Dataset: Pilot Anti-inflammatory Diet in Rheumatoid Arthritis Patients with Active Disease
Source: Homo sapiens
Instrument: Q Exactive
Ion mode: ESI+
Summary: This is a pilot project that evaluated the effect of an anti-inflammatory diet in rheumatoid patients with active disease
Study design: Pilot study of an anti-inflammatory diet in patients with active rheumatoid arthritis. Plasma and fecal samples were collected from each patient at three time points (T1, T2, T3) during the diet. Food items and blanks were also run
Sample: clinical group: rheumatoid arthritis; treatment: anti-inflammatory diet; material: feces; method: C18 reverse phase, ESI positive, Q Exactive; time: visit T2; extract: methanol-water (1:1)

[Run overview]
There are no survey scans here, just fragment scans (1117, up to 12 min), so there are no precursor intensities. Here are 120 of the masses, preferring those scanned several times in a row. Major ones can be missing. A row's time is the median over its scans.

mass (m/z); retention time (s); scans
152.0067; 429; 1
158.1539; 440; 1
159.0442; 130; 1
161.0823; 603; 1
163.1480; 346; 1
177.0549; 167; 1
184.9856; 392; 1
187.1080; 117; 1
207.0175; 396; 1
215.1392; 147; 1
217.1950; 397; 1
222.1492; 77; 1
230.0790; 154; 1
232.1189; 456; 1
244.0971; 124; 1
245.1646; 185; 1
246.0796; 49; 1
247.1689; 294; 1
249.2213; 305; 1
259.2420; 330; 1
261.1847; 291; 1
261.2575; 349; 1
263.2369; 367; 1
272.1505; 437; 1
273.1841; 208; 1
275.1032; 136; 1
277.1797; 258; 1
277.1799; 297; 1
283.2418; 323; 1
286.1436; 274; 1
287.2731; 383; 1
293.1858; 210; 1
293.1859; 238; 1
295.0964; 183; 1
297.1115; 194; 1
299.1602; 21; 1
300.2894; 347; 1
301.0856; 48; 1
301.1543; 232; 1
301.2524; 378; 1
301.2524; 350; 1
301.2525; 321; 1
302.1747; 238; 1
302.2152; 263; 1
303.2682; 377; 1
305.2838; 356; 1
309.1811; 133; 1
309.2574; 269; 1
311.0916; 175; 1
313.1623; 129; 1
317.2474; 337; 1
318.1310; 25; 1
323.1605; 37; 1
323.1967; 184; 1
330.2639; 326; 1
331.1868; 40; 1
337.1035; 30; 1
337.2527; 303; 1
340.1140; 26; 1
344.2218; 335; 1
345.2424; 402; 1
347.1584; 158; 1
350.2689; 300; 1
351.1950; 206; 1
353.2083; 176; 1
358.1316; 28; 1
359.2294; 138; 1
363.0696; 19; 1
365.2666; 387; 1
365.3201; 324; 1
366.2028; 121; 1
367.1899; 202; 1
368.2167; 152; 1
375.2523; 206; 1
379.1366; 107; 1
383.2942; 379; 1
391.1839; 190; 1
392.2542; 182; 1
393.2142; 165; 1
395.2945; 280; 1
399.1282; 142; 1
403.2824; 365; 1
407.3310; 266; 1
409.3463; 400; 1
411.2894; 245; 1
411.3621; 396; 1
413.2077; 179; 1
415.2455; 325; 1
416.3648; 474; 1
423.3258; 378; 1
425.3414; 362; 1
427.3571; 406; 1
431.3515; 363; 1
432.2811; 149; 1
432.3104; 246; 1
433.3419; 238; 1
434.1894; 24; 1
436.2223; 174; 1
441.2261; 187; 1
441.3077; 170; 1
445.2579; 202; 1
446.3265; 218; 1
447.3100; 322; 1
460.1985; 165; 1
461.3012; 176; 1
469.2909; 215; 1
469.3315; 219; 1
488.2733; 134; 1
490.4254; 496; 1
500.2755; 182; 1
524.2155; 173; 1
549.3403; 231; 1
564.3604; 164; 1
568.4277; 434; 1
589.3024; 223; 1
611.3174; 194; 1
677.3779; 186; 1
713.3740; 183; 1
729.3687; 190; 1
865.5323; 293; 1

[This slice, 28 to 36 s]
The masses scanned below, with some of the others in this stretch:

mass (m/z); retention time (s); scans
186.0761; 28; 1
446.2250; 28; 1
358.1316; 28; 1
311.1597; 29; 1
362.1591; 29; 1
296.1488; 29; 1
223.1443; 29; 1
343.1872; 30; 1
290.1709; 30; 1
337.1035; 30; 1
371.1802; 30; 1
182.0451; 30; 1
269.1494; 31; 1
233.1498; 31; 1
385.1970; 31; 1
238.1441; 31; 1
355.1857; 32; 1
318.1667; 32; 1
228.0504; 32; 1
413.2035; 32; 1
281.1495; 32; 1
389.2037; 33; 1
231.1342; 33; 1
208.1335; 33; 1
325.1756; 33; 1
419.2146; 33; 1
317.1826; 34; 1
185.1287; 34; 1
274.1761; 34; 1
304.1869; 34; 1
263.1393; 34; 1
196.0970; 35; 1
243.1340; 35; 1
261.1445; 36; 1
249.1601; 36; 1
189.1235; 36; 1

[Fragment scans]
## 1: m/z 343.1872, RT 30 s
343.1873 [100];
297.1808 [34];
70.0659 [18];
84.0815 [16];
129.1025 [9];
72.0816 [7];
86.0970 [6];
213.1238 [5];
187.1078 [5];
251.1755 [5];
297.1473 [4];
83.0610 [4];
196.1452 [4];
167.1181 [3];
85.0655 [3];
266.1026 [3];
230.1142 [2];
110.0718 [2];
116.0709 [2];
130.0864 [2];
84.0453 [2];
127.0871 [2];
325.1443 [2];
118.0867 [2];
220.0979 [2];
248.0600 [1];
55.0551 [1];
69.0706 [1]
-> Best ion formula, uncertain: C16H27N2O6+. This scan alone may not settle the call. Confidence 0.73.
Fragment ions: 343.1873 C16H27N2O6+ precursor; 297.1808 C15H25N2O4+ (loss of CH2O2); 266.1026 C13H16NO5+; 251.1755 C14H23N2O2+ (loss of C2H4O4); 213.1238 C10H17N2O3+; 187.1078 C8H15N2O3+; 167.1181 C9H15N2O+; 130.0864 C6H12NO2+; 129.1025 C6H13N2O+; 127.0871 C6H11N2O+; 118.0867 C5H12NO2+; 116.0709 C5H10NO2+; 86.0970 C5H12N+; 85.0655 C5H9O+; 84.0815 C5H10N+; 84.0453 C4H6NO+; 83.0610 C4H7N2+; 72.0816 C4H10N+; 70.0659 C4H8N+

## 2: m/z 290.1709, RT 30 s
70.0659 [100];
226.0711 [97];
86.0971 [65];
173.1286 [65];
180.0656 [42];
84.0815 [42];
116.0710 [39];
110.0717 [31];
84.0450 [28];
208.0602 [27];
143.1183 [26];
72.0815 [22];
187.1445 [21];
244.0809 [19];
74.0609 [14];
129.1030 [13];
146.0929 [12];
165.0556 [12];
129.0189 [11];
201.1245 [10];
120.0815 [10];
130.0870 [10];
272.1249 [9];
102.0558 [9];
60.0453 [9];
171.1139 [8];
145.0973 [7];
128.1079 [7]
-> Ion C12H24N3O5+, likely [M+H]+ of C12H23N3O5; structure open. This scan alone may not settle the call. Confidence 0.91.
Fragment ions: 201.1245 C9H17N2O3+ (loss of C3H7NO2); 187.1445 C9H19N2O2+; 180.0656 C9H10NO3+; 173.1286 C8H17N2O2+; 171.1139 C8H15N2O2+; 165.0556 C9H9O3+; 146.0929 C5H12N3O2+; 145.0973 C6H13N2O2+; 143.1183 C7H15N2O+; 130.0870 C6H12NO2+; 129.1030 C6H13N2O+; 129.0189 C5H5O4+; 128.1079 C7H14NO+; 120.0815 C8H10N+; 116.0710 C5H10NO2+; 110.0717 C5H8N3+; 102.0558 C4H8NO2+; 86.0971 C5H12N+; 84.0815 C5H10N+; 84.0450 C4H6NO+; 74.0609 C3H8NO+; 72.0815 C4H10N+; 70.0659 C4H8N+; 60.0453 C2H6NO+
Candidates for C12H23N3O5 [M+H]+, with the chance of each: Gly-Thr-Ile, CCC(C)C(NC(=O)C(NC(=O)CN)C(C)O)C(=O)O, p=0.07; Ser-Ala-Ile, CCC(C)C(NC(=O)C(C)NC(=O)C(N)CO)C(=O)O, p=0.04; Gly-Ile-Thr, CCC(C)C(NC(=O)CN)C(=O)NC(C(=O)O)C(C)O, p=0.03; something else, p=0.86

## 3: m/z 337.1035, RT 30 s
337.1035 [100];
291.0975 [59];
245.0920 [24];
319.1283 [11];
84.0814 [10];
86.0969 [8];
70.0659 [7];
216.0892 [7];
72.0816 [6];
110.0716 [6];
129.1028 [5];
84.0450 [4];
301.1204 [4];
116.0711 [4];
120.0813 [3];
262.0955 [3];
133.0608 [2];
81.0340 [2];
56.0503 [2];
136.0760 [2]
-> Best ion formula, uncertain: C15H17N2O7+. Confidence 0.66.
Fragment ions: 337.1035 C15H17N2O7+ precursor; 291.0975 C14H15N2O5+ (loss of CH2O2); 245.0920 C13H13N2O3+ (loss of C2H4O4); 216.0892 C12H12N2O2+•; 133.0608 C4H9N2O3+; 120.0813 C8H10N+; 116.0711 C5H10NO2+; 86.0969 C5H12N+; 84.0814 C5H10N+; 84.0450 C4H6NO+; 72.0816 C4H10N+; 70.0659 C4H8N+

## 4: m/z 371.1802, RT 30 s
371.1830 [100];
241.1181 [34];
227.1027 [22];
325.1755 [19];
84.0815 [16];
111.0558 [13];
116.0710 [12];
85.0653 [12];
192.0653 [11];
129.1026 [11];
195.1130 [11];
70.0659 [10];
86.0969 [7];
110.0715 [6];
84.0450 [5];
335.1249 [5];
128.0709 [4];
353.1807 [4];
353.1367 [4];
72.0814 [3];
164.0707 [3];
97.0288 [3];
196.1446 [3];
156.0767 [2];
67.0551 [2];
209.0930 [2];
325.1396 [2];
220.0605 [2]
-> Tentative formulas, best first: C17H27N2O7+ 0.35. Mass differences fit CH2O2 to 325.1755. Fragments with one fitting formula: 156.0767 C6H10N3O2+, 129.1026 C6H13N2O+, 128.0709 C6H10NO2+, 116.0710 C5H10NO2+, 111.0558 C5H7N2O+, 110.0715 C5H8N3+, 97.0288 C5H5O2+, 86.0969 C5H12N+, 85.0653 C5H9O+, 84.0815 C5H10N+, 84.0450 C4H6NO+, 72.0814 C4H10N+. Possible markers: 110.0715 (histidine immonium), 86.0969 (leucine or isoleucine immonium), 84.0815 (lysine or pipecolate immonium).

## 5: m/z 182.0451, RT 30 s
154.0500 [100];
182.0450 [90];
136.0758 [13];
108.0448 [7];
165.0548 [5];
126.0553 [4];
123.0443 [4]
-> Best ion formula, uncertain: C8H8NO4+. Confidence 0.81. Class: Pyridines and derivatives.
Fragment ions: 182.0450 C8H8NO4+ precursor; 154.0500 C7H8NO3+ (loss of CO); 126.0553 C6H8NO2+ (loss of C2O2); 123.0443 C7H7O2+ (loss of CHNO2); 108.0448 C6H6NO+ (loss of C2H2O3)

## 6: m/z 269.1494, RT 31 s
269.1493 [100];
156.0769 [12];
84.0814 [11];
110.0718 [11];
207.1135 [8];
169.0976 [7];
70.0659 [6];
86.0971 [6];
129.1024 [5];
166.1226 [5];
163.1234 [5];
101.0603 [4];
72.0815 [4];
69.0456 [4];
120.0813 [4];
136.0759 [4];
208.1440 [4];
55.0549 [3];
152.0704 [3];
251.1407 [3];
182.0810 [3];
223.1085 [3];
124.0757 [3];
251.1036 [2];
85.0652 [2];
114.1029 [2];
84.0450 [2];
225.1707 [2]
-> Best ion formula, uncertain: C13H21N2O4+. This scan alone may not settle the call. Confidence 0.78.
Fragment ions: 269.1493 C13H21N2O4+ precursor; 223.1085 C11H15N2O3+ (loss of C2H6O); 207.1135 C11H15N2O2+ (loss of C2H6O2); 182.0810 C9H12NO3+ (loss of C4H9NO); 169.0976 C8H13N2O2+; 166.1226 C10H16NO+; 163.1234 C10H15N2+; 152.0704 C8H10NO2+; 136.0759 C8H10NO+; 129.1024 C6H13N2O+; 124.0757 C7H10NO+; 120.0813 C8H10N+; 101.0603 C5H9O2+; 86.0971 C5H12N+; 85.0652 C5H9O+; 84.0814 C5H10N+; 84.0450 C4H6NO+; 72.0815 C4H10N+; 70.0659 C4H8N+; 69.0456 C3H5N2+; 55.0549 C4H7+

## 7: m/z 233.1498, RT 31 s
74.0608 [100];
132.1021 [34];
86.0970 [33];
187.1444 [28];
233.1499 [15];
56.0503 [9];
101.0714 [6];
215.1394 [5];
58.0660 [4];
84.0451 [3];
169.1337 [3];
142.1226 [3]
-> Ion C10H21N2O4+, likely [M+H]+ of C10H20N2O4; structure open. Confidence 0.99. Class: Carboxylic acids and derivatives.
Fragment ions: 233.1499 C10H21N2O4+ precursor; 215.1394 C10H19N2O3+ (loss of H2O); 187.1444 C9H19N2O2+ (loss of CH2O2); 132.1021 C6H14NO2+; 101.0714 C4H9N2O+; 86.0970 C5H12N+; 74.0608 C3H8NO+; 56.0503 C3H6N+

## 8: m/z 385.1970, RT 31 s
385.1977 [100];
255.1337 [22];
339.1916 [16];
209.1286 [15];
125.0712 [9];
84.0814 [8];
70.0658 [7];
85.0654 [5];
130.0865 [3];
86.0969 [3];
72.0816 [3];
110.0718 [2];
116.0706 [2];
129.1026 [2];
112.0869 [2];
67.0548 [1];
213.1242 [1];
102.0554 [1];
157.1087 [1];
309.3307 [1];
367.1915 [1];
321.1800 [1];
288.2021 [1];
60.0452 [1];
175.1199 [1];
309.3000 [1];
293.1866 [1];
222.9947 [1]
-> Best ion formula, uncertain: C18H29N2O7+. Confidence 0.80.
Fragment ions: 385.1977 C18H29N2O7+ precursor; 339.1916 C17H27N2O5+ (loss of CH2O2); 293.1866 C16H25N2O3+ (loss of C2H4O4); 255.1337 C12H19N2O4+; 213.1242 C10H17N2O3+; 209.1286 C11H17N2O2+; 130.0865 C6H12NO2+; 129.1026 C6H13N2O+; 125.0712 C6H9N2O+; 116.0706 C5H10NO2+; 102.0554 C4H8NO2+; 86.0969 C5H12N+; 85.0654 C5H9O+; 84.0814 C5H10N+; 72.0816 C4H10N+; 70.0658 C4H8N+; 67.0548 C5H7+; 60.0452 C2H6NO+

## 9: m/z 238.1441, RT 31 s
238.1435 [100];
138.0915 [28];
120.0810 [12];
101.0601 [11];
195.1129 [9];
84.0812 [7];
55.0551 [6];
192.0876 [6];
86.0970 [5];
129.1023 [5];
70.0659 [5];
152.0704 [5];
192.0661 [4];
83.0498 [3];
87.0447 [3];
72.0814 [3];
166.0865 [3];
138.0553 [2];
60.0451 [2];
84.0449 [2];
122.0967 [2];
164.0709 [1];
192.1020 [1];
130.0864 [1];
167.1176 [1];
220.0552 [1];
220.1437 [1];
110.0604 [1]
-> Ion C13H20NO3+, likely [M+H]+ of C13H19NO3; structure open. Confidence 0.70.
Fragment ions: 238.1435 C13H20NO3+ precursor; 192.1020 C11H14NO2+ (loss of C2H6O); 166.0865 C9H12NO2+ (loss of C4H8O); 164.0709 C9H10NO2+ (loss of C4H10O); 152.0704 C8H10NO2+ (loss of C5H10O); 138.0915 C8H12NO+; 138.0553 C7H8NO2+; 130.0864 C6H12NO2+; 122.0967 C8H12N+; 120.0810 C8H10N+; 110.0604 C6H8NO+; 101.0601 C5H9O2+; 87.0447 C4H7O2+; 86.0970 C5H12N+; 84.0812 C5H10N+; 84.0449 C4H6NO+; 83.0498 C5H7O+; 72.0814 C4H10N+; 70.0659 C4H8N+; 60.0451 C2H6NO+; 55.0551 C4H7+

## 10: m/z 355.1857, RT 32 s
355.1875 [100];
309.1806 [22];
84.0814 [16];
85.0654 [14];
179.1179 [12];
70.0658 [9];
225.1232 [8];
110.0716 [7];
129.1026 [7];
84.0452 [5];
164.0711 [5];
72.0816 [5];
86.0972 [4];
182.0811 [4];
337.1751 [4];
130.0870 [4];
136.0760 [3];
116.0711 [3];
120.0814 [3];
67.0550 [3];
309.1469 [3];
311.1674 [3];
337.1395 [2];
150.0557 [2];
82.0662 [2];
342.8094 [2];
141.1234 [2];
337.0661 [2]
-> Best ion formula, uncertain: C17H27N2O6+. Confidence 0.55.
Fragment ions: 355.1875 C17H27N2O6+ precursor; 309.1806 C16H25N2O4+ (loss of CH2O2); 225.1232 C11H17N2O3+; 182.0811 C9H12NO3+; 179.1179 C10H15N2O+; 164.0711 C9H10NO2+; 150.0557 C8H8NO2+; 136.0760 C8H10NO+; 130.0870 C6H12NO2+; 129.1026 C6H13N2O+; 120.0814 C8H10N+; 116.0711 C5H10NO2+; 86.0972 C5H12N+; 85.0654 C5H9O+; 84.0814 C5H10N+; 84.0452 C4H6NO+; 82.0662 C5H8N+; 72.0816 C4H10N+; 70.0658 C4H8N+; 67.0550 C5H7+

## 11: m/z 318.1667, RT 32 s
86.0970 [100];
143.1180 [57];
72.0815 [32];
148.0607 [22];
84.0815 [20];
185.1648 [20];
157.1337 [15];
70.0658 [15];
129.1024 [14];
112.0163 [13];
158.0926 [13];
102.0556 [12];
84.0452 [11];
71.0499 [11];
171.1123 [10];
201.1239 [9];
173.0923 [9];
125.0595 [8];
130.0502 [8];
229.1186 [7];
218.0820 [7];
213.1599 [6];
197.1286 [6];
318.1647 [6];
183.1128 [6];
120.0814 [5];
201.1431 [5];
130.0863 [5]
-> Ion C13H24N3O6+, likely [M+H]+ of C13H23N3O6; structure open. Confidence 0.96.
Fragment ions: 318.1647 C13H24N3O6+ precursor; 229.1186 C10H17N2O4+ (loss of C3H7NO2); 218.0820 C12H12NO3+; 213.1599 C11H21N2O2+; 201.1239 C9H17N2O3+; 197.1286 C10H17N2O2+; 185.1648 C10H21N2O+; 183.1128 C9H15N2O2+; 173.0923 C7H13N2O3+; 171.1123 C8H15N2O2+; 158.0926 C6H12N3O2+; 157.1337 C8H17N2O+; 148.0607 C5H10NO4+; 143.1180 C7H15N2O+; 130.0863 C6H12NO2+; 130.0502 C5H8NO3+; 129.1024 C6H13N2O+; 125.0595 C7H9O2+; 120.0814 C8H10N+; 112.0163 C5H4O3+•; 102.0556 C4H8NO2+; 86.0970 C5H12N+; 84.0815 C5H10N+; 84.0452 C4H6NO+; 72.0815 C4H10N+; 71.0499 C4H7O+; 70.0658 C4H8N+

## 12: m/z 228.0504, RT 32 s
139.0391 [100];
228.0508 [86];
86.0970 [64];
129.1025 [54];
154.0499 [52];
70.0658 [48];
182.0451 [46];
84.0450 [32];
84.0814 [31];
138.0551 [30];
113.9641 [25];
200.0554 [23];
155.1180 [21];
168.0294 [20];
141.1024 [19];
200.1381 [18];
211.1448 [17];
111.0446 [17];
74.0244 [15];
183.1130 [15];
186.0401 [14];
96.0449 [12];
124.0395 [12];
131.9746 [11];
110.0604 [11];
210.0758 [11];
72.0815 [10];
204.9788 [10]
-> Ion C9H10NO6+, likely [M+H]+ of C9H9NO6; structure open. Confidence 0.71.
Fragment ions: 228.0508 C9H10NO6+ precursor; 200.0554 C8H10NO5+ (loss of CO); 186.0401 C7H8NO5+ (loss of C2H2O); 182.0451 C8H8NO4+ (loss of CH2O2); 168.0294 C7H6NO4+ (loss of C2H4O2); 154.0499 C7H8NO3+ (loss of C2H2O3); 139.0391 C7H7O3+ (loss of C2H3NO3); 138.0551 C7H8NO2+ (loss of C2H2O4); 124.0395 C6H6NO2+; 111.0446 C6H7O2+; 110.0604 C6H8NO+; 96.0449 C5H6NO+; 84.0450 C4H6NO+; 74.0244 C2H4NO2+

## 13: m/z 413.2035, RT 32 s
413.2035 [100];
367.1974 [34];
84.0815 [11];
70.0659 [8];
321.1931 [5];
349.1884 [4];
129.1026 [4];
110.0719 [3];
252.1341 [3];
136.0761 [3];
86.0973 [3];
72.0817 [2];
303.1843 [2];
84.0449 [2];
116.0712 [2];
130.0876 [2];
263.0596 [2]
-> Tentatively Deoxypyridinoline, NC(CCc1c[n+](CCCCC(N)C(=O)O)cc(O)c1CC(N)C(=O)O)C(=O)[O-] (C18H28N4O7, [M+H]+). Confidence 0.59.
Fragment ions: 413.2035 C18H29N4O7+ precursor; 367.1974 C17H27N4O5+ (loss of CH2O2); 349.1884 C17H25N4O4+ (loss of CH2O2 + H2O); 321.1931 C16H25N4O3+ (loss of C2H4O4); 252.1341 C12H18N3O3+; 136.0761 C8H10NO+; 129.1026 C6H13N2O+; 116.0712 C5H10NO2+; 110.0719 C5H8N3+; 86.0973 C5H12N+; 84.0815 C5H10N+; 84.0449 C4H6NO+; 72.0817 C4H10N+; 70.0659 C4H8N+

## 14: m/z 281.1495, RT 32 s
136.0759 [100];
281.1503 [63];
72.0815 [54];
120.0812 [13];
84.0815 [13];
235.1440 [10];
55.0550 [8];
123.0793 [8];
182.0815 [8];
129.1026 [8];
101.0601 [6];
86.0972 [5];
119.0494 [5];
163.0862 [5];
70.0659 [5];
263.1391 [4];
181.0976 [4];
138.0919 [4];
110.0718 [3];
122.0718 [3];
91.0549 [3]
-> Tentatively Val-Tyr, CC(C)C(N)C(=O)NC(Cc1ccc(O)cc1)C(=O)O or a related isomer (C14H20N2O4, [M+H]+). Confidence 0.66. Class: Carboxylic acids and derivatives.
Fragment ions: 281.1503 C14H21N2O4+ precursor; 235.1440 C13H19N2O2+ (loss of CH2O2); 182.0815 C9H12NO3+ (loss of C5H9NO); 163.0862 C9H11N2O+; 136.0759 C8H10NO+; 129.1026 C6H13N2O+; 120.0812 C8H10N+; 119.0494 C8H7O+; 101.0601 C5H9O2+; 86.0972 C5H12N+; 84.0815 C5H10N+; 72.0815 C4H10N+; 70.0659 C4H8N+; 55.0550 C4H7+
Candidates for C14H20N2O4 [M+H]+, with the chance of each: Val-Tyr, CC(C)C(N)C(=O)NC(Cc1ccc(O)cc1)C(=O)O, p=0.21; Tyrosyl-Valine, CC(C)C(NC(=O)C(N)Cc1ccc(O)cc1)C(=O)O, p=0.05; something else, p=0.74

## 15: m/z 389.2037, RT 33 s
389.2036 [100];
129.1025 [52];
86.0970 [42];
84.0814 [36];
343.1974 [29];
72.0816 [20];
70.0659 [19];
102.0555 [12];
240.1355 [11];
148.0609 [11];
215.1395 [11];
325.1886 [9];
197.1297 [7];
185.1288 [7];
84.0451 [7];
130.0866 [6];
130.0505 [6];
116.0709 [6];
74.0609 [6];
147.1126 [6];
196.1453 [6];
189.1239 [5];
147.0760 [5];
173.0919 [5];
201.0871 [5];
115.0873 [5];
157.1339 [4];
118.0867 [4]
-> Tentative formulas, best first: C16H29N4O7+ 0.34. Mass differences fit CH2O2 + H2O to 325.1886. Fragments with one fitting formula: 173.0919 C7H13N2O3+, 157.1339 C8H17N2O+, 148.0609 C5H10NO4+, 147.1126 C6H15N2O2+, 130.0866 C6H12NO2+, 130.0505 C5H8NO3+, 129.1025 C6H13N2O+, 118.0867 C5H12NO2+, 116.0709 C5H10NO2+, 115.0873 C5H11N2O+, 102.0555 C4H8NO2+, 86.0970 C5H12N+, 84.0814 C5H10N+, 84.0451 C4H6NO+. Possible markers: 86.0970 (leucine or isoleucine immonium), 84.0814 (lysine or pipecolate immonium).

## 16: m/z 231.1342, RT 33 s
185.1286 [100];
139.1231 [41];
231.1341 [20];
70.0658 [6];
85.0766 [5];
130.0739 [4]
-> Tentatively CC(C)C(NN1CCCC1C(=O)O)C(=O)O (C10H18N2O4, [M+H]+). Confidence 0.69. Class: Carboxylic acids and derivatives.
Fragment ions: 231.1341 C10H19N2O4+ precursor; 185.1286 C9H17N2O2+ (loss of CH2O2); 139.1231 C8H15N2+ (loss of C2H4O4); 85.0766 C4H9N2+; 70.0658 C4H8N+
Candidates for C10H18N2O4 [M+H]+, with the chance of each: CC(C)C(NN1CCCC1C(=O)O)C(=O)O, p=0.69; 2-(1-carboxybutyldiazenyl)pentanoic acid, CCCC(N=NC(CCC)C(=O)O)C(=O)O, p=0.06; something else, p=0.25

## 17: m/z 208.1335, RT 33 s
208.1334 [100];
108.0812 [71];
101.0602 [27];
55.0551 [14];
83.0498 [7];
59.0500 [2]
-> Ion formula C12H18NO2+; adduct and structure open. Confidence 1.00.
Fragment ions: 208.1334 C12H18NO2+ precursor; 108.0812 C7H10N+; 101.0602 C5H9O2+; 83.0498 C5H7O+; 55.0551 C4H7+

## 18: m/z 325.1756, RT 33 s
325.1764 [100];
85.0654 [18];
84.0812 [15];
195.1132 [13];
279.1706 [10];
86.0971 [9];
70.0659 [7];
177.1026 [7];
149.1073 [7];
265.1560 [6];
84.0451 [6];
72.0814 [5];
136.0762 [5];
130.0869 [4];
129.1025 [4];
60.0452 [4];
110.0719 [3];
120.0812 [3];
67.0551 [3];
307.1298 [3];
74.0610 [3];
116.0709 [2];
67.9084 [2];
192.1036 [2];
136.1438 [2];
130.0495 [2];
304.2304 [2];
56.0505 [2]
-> Best ion formula, uncertain: C16H25N2O5+. Confidence 0.72.
Fragment ions: 325.1764 C16H25N2O5+ precursor; 279.1706 C15H23N2O3+ (loss of CH2O2); 265.1560 C14H21N2O3+ (loss of C2H4O2); 195.1132 C10H15N2O2+; 177.1026 C10H13N2O+; 149.1073 C9H13N2+; 136.0762 C8H10NO+; 130.0869 C6H12NO2+; 130.0495 C5H8NO3+; 129.1025 C6H13N2O+; 120.0812 C8H10N+; 116.0709 C5H10NO2+; 86.0971 C5H12N+; 85.0654 C5H9O+; 84.0812 C5H10N+; 84.0451 C4H6NO+; 74.0610 C3H8NO+; 72.0814 C4H10N+; 70.0659 C4H8N+; 67.0551 C5H7+; 60.0452 C2H6NO+; 56.0505 C3H6N+

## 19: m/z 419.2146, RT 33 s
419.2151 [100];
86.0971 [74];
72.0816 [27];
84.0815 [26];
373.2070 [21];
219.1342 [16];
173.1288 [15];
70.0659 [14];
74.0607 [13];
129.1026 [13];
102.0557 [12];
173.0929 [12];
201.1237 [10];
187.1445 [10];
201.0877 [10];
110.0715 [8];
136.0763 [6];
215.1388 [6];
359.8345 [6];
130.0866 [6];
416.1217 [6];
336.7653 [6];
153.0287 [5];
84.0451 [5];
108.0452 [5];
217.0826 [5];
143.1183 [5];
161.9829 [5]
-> Ion C17H31N4O8+, likely [M+H]+ of C17H30N4O8; structure open. Confidence 0.92.
Fragment ions: 419.2151 C17H31N4O8+ precursor; 219.1342 C9H19N2O4+; 217.0826 C8H13N2O5+; 215.1388 C10H19N2O3+; 201.1237 C9H17N2O3+; 201.0877 C8H13N2O4+; 187.1445 C9H19N2O2+; 173.1288 C8H17N2O2+; 173.0929 C7H13N2O3+; 143.1183 C7H15N2O+; 136.0763 C8H10NO+; 130.0866 C6H12NO2+; 129.1026 C6H13N2O+; 110.0715 C5H8N3+; 108.0452 C6H6NO+; 102.0557 C4H8NO2+; 86.0971 C5H12N+; 84.0815 C5H10N+; 84.0451 C4H6NO+; 74.0607 C3H8NO+; 72.0816 C4H10N+; 70.0659 C4H8N+

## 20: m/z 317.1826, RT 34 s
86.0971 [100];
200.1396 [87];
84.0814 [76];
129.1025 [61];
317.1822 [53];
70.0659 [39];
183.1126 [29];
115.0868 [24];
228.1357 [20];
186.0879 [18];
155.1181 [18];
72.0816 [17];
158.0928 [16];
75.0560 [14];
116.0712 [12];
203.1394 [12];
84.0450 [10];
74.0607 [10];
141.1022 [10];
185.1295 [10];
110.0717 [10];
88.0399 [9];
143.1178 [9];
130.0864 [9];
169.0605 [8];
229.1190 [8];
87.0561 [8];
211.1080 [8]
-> Ion C13H25N4O5+, likely [M+H]+ of C13H24N4O5; structure open. Confidence 0.83.
Fragment ions: 317.1822 C13H25N4O5+ precursor; 229.1190 C10H17N2O4+ (loss of C3H8N2O); 211.1080 C10H15N2O3+; 203.1394 C9H19N2O3+; 200.1396 C9H18N3O2+; 186.0879 C7H12N3O3+; 185.1295 C9H17N2O2+; 183.1126 C9H15N2O2+; 169.0605 C7H9N2O3+; 158.0928 C6H12N3O2+; 155.1181 C8H15N2O+; 143.1178 C7H15N2O+; 141.1022 C7H13N2O+; 130.0864 C6H12NO2+; 129.1025 C6H13N2O+; 116.0712 C5H10NO2+; 115.0868 C5H11N2O+; 110.0717 C5H8N3+; 88.0399 C3H6NO2+; 87.0561 C3H7N2O+; 86.0971 C5H12N+; 84.0814 C5H10N+; 84.0450 C4H6NO+; 75.0560 C2H7N2O+; 74.0607 C3H8NO+; 72.0816 C4H10N+; 70.0659 C4H8N+

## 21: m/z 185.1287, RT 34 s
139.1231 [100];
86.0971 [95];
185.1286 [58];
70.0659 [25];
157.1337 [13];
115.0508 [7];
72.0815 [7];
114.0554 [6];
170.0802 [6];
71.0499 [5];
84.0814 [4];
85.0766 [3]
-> Ion formula C9H17N2O2+; adduct and structure open. Confidence 0.99. Class: Carboxylic acids and derivatives. Possibly formed in the source.
Fragment ions: 185.1286 C9H17N2O2+ precursor; 157.1337 C8H17N2O+ (loss of CO); 139.1231 C8H15N2+ (loss of CH2O2); 115.0508 C4H7N2O2+ (loss of C5H10); 114.0554 C5H8NO2+ (loss of C4H9N); 86.0971 C5H12N+ (loss of C4H5NO2); 72.0815 C4H10N+; 71.0499 C4H7O+; 70.0659 C4H8N+

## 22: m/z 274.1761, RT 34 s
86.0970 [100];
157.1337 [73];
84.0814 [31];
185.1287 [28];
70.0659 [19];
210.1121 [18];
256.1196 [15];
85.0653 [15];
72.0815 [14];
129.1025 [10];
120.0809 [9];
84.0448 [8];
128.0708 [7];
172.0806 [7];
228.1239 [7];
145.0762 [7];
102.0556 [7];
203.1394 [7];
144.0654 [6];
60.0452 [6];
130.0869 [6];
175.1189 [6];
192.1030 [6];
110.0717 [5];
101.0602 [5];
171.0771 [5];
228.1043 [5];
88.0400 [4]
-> Ion C12H24N3O4+, likely [M+H]+ of C12H23N3O4; structure open. Confidence 0.95. Class: Polypeptides.
Fragment ions: 228.1239 C11H18NO4+ (loss of CH6N2); 210.1121 C11H16NO3+; 203.1394 C9H19N2O3+ (loss of C3H5NO); 192.1030 C11H14NO2+; 185.1287 C9H17N2O2+ (loss of C3H7NO2); 171.0771 C7H11N2O3+; 157.1337 C8H17N2O+; 145.0762 C9H9N2+; 144.0654 C6H10NO3+; 130.0869 C6H12NO2+; 129.1025 C6H13N2O+; 128.0708 C6H10NO2+; 120.0809 C8H10N+; 110.0717 C5H8N3+; 102.0556 C4H8NO2+; 101.0602 C5H9O2+; 88.0400 C3H6NO2+; 86.0970 C5H12N+; 85.0653 C5H9O+; 84.0814 C5H10N+; 84.0448 C4H6NO+; 72.0815 C4H10N+; 70.0659 C4H8N+; 60.0452 C2H6NO+
Candidates for C12H23N3O4 [M+H]+, with the chance of each: Ile-Ala-Ala, CCC(C)C(N)C(=O)NC(C)C(=O)NC(C)C(=O)O, p=0.15; Leu-Ala-Ala, CC(C)CC(N)C(=O)NC(C)C(=O)NC(C)C(=O)O, p=0.11; something else, p=0.74

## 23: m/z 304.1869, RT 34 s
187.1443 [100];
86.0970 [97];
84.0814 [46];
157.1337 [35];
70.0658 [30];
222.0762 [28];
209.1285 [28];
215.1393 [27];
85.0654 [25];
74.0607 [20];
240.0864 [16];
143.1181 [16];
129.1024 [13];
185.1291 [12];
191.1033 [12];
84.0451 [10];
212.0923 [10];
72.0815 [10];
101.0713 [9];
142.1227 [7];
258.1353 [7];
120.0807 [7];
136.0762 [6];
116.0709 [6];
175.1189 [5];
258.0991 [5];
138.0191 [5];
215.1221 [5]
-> Ion C13H26N3O5+, likely [M+H]+ of C13H25N3O5; structure open. Confidence 0.94. Class: Polypeptides.
Fragment ions: 215.1393 C10H19N2O3+ (loss of C3H7NO2); 212.0923 C10H14NO4+; 209.1285 C11H17N2O2+; 191.1033 C7H15N2O4+; 187.1443 C9H19N2O2+; 185.1291 C9H17N2O2+; 157.1337 C8H17N2O+; 143.1181 C7H15N2O+; 142.1227 C8H16NO+; 138.0191 C6H4NO3+; 136.0762 C8H10NO+; 129.1024 C6H13N2O+; 120.0807 C8H10N+; 116.0709 C5H10NO2+; 101.0713 C4H9N2O+; 86.0970 C5H12N+; 85.0654 C5H9O+; 84.0814 C5H10N+; 84.0451 C4H6NO+; 74.0607 C3H8NO+; 72.0815 C4H10N+; 70.0658 C4H8N+
Candidates for C13H25N3O5 [M+H]+, with the chance of each: Ile-Ala-Thr, CCC(C)C(N)C(=O)NC(C)C(=O)NC(C(=O)O)C(C)O, p=0.23; Leu-Ala-Thr, CC(C)CC(N)C(=O)NC(C)C(=O)NC(C(=O)O)C(C)O, p=0.06; something else, p=0.71

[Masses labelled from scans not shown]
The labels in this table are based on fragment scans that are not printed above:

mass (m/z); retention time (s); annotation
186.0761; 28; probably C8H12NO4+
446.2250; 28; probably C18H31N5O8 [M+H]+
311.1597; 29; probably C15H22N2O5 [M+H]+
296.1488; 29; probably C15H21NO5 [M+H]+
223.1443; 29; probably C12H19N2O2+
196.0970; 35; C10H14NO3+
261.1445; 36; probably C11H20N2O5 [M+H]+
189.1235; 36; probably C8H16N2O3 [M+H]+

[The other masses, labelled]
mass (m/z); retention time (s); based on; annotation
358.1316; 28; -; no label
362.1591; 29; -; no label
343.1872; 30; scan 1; tentatively C16H27N2O6+
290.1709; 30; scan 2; probably C12H23N3O5 [M+H]+
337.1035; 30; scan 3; tentatively C15H17N2O7+
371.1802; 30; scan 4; no label
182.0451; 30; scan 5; tentatively C8H8NO4+
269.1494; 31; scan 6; tentatively C13H21N2O4+
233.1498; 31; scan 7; probably C10H20N2O4 [M+H]+
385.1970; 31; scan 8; tentatively C18H29N2O7+
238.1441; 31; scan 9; probably C13H19NO3 [M+H]+
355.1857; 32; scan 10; tentatively C17H27N2O6+
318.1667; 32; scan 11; probably C13H23N3O6 [M+H]+
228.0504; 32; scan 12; probably C9H9NO6 [M+H]+
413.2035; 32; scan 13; tentatively Deoxypyridinoline, C18H28N4O7 [M+H]+
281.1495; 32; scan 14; tentatively Val-Tyr or an isomer, C14H20N2O4 [M+H]+
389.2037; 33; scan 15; no label
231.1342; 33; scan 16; tentatively CC(C)C(NN1CCCC1C(=O)O)C(=O)O, C10H18N2O4 [M+H]+
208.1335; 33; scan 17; C12H18NO2+
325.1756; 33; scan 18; tentatively C16H25N2O5+
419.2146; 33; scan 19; probably C17H30N4O8 [M+H]+
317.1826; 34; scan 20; probably C13H24N4O5 [M+H]+
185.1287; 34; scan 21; C9H17N2O2+
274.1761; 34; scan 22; probably C12H23N3O4 [M+H]+
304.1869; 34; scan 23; probably C13H25N3O5 [M+H]+
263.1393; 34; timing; probably [M+H-H2O]+ of the molecule that gives 281.1495 (tentatively Val-Tyr or an isomer)
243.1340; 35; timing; probably [M+H-H2O]+ of the molecule that gives 261.1445 (C11H20N2O5)
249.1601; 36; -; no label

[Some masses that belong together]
- At 32 s, 2 masses probably come from one molecule, tentatively Val-Tyr or an isomer (C14H20N2O4): 281.1495 [M+H]+ and 263.1393 [M+H-H2O]+.
- At 36 s, 2 masses probably come from one molecule, C11H20N2O5: 261.1445 [M+H]+ and 243.1340 [M+H-H2O]+.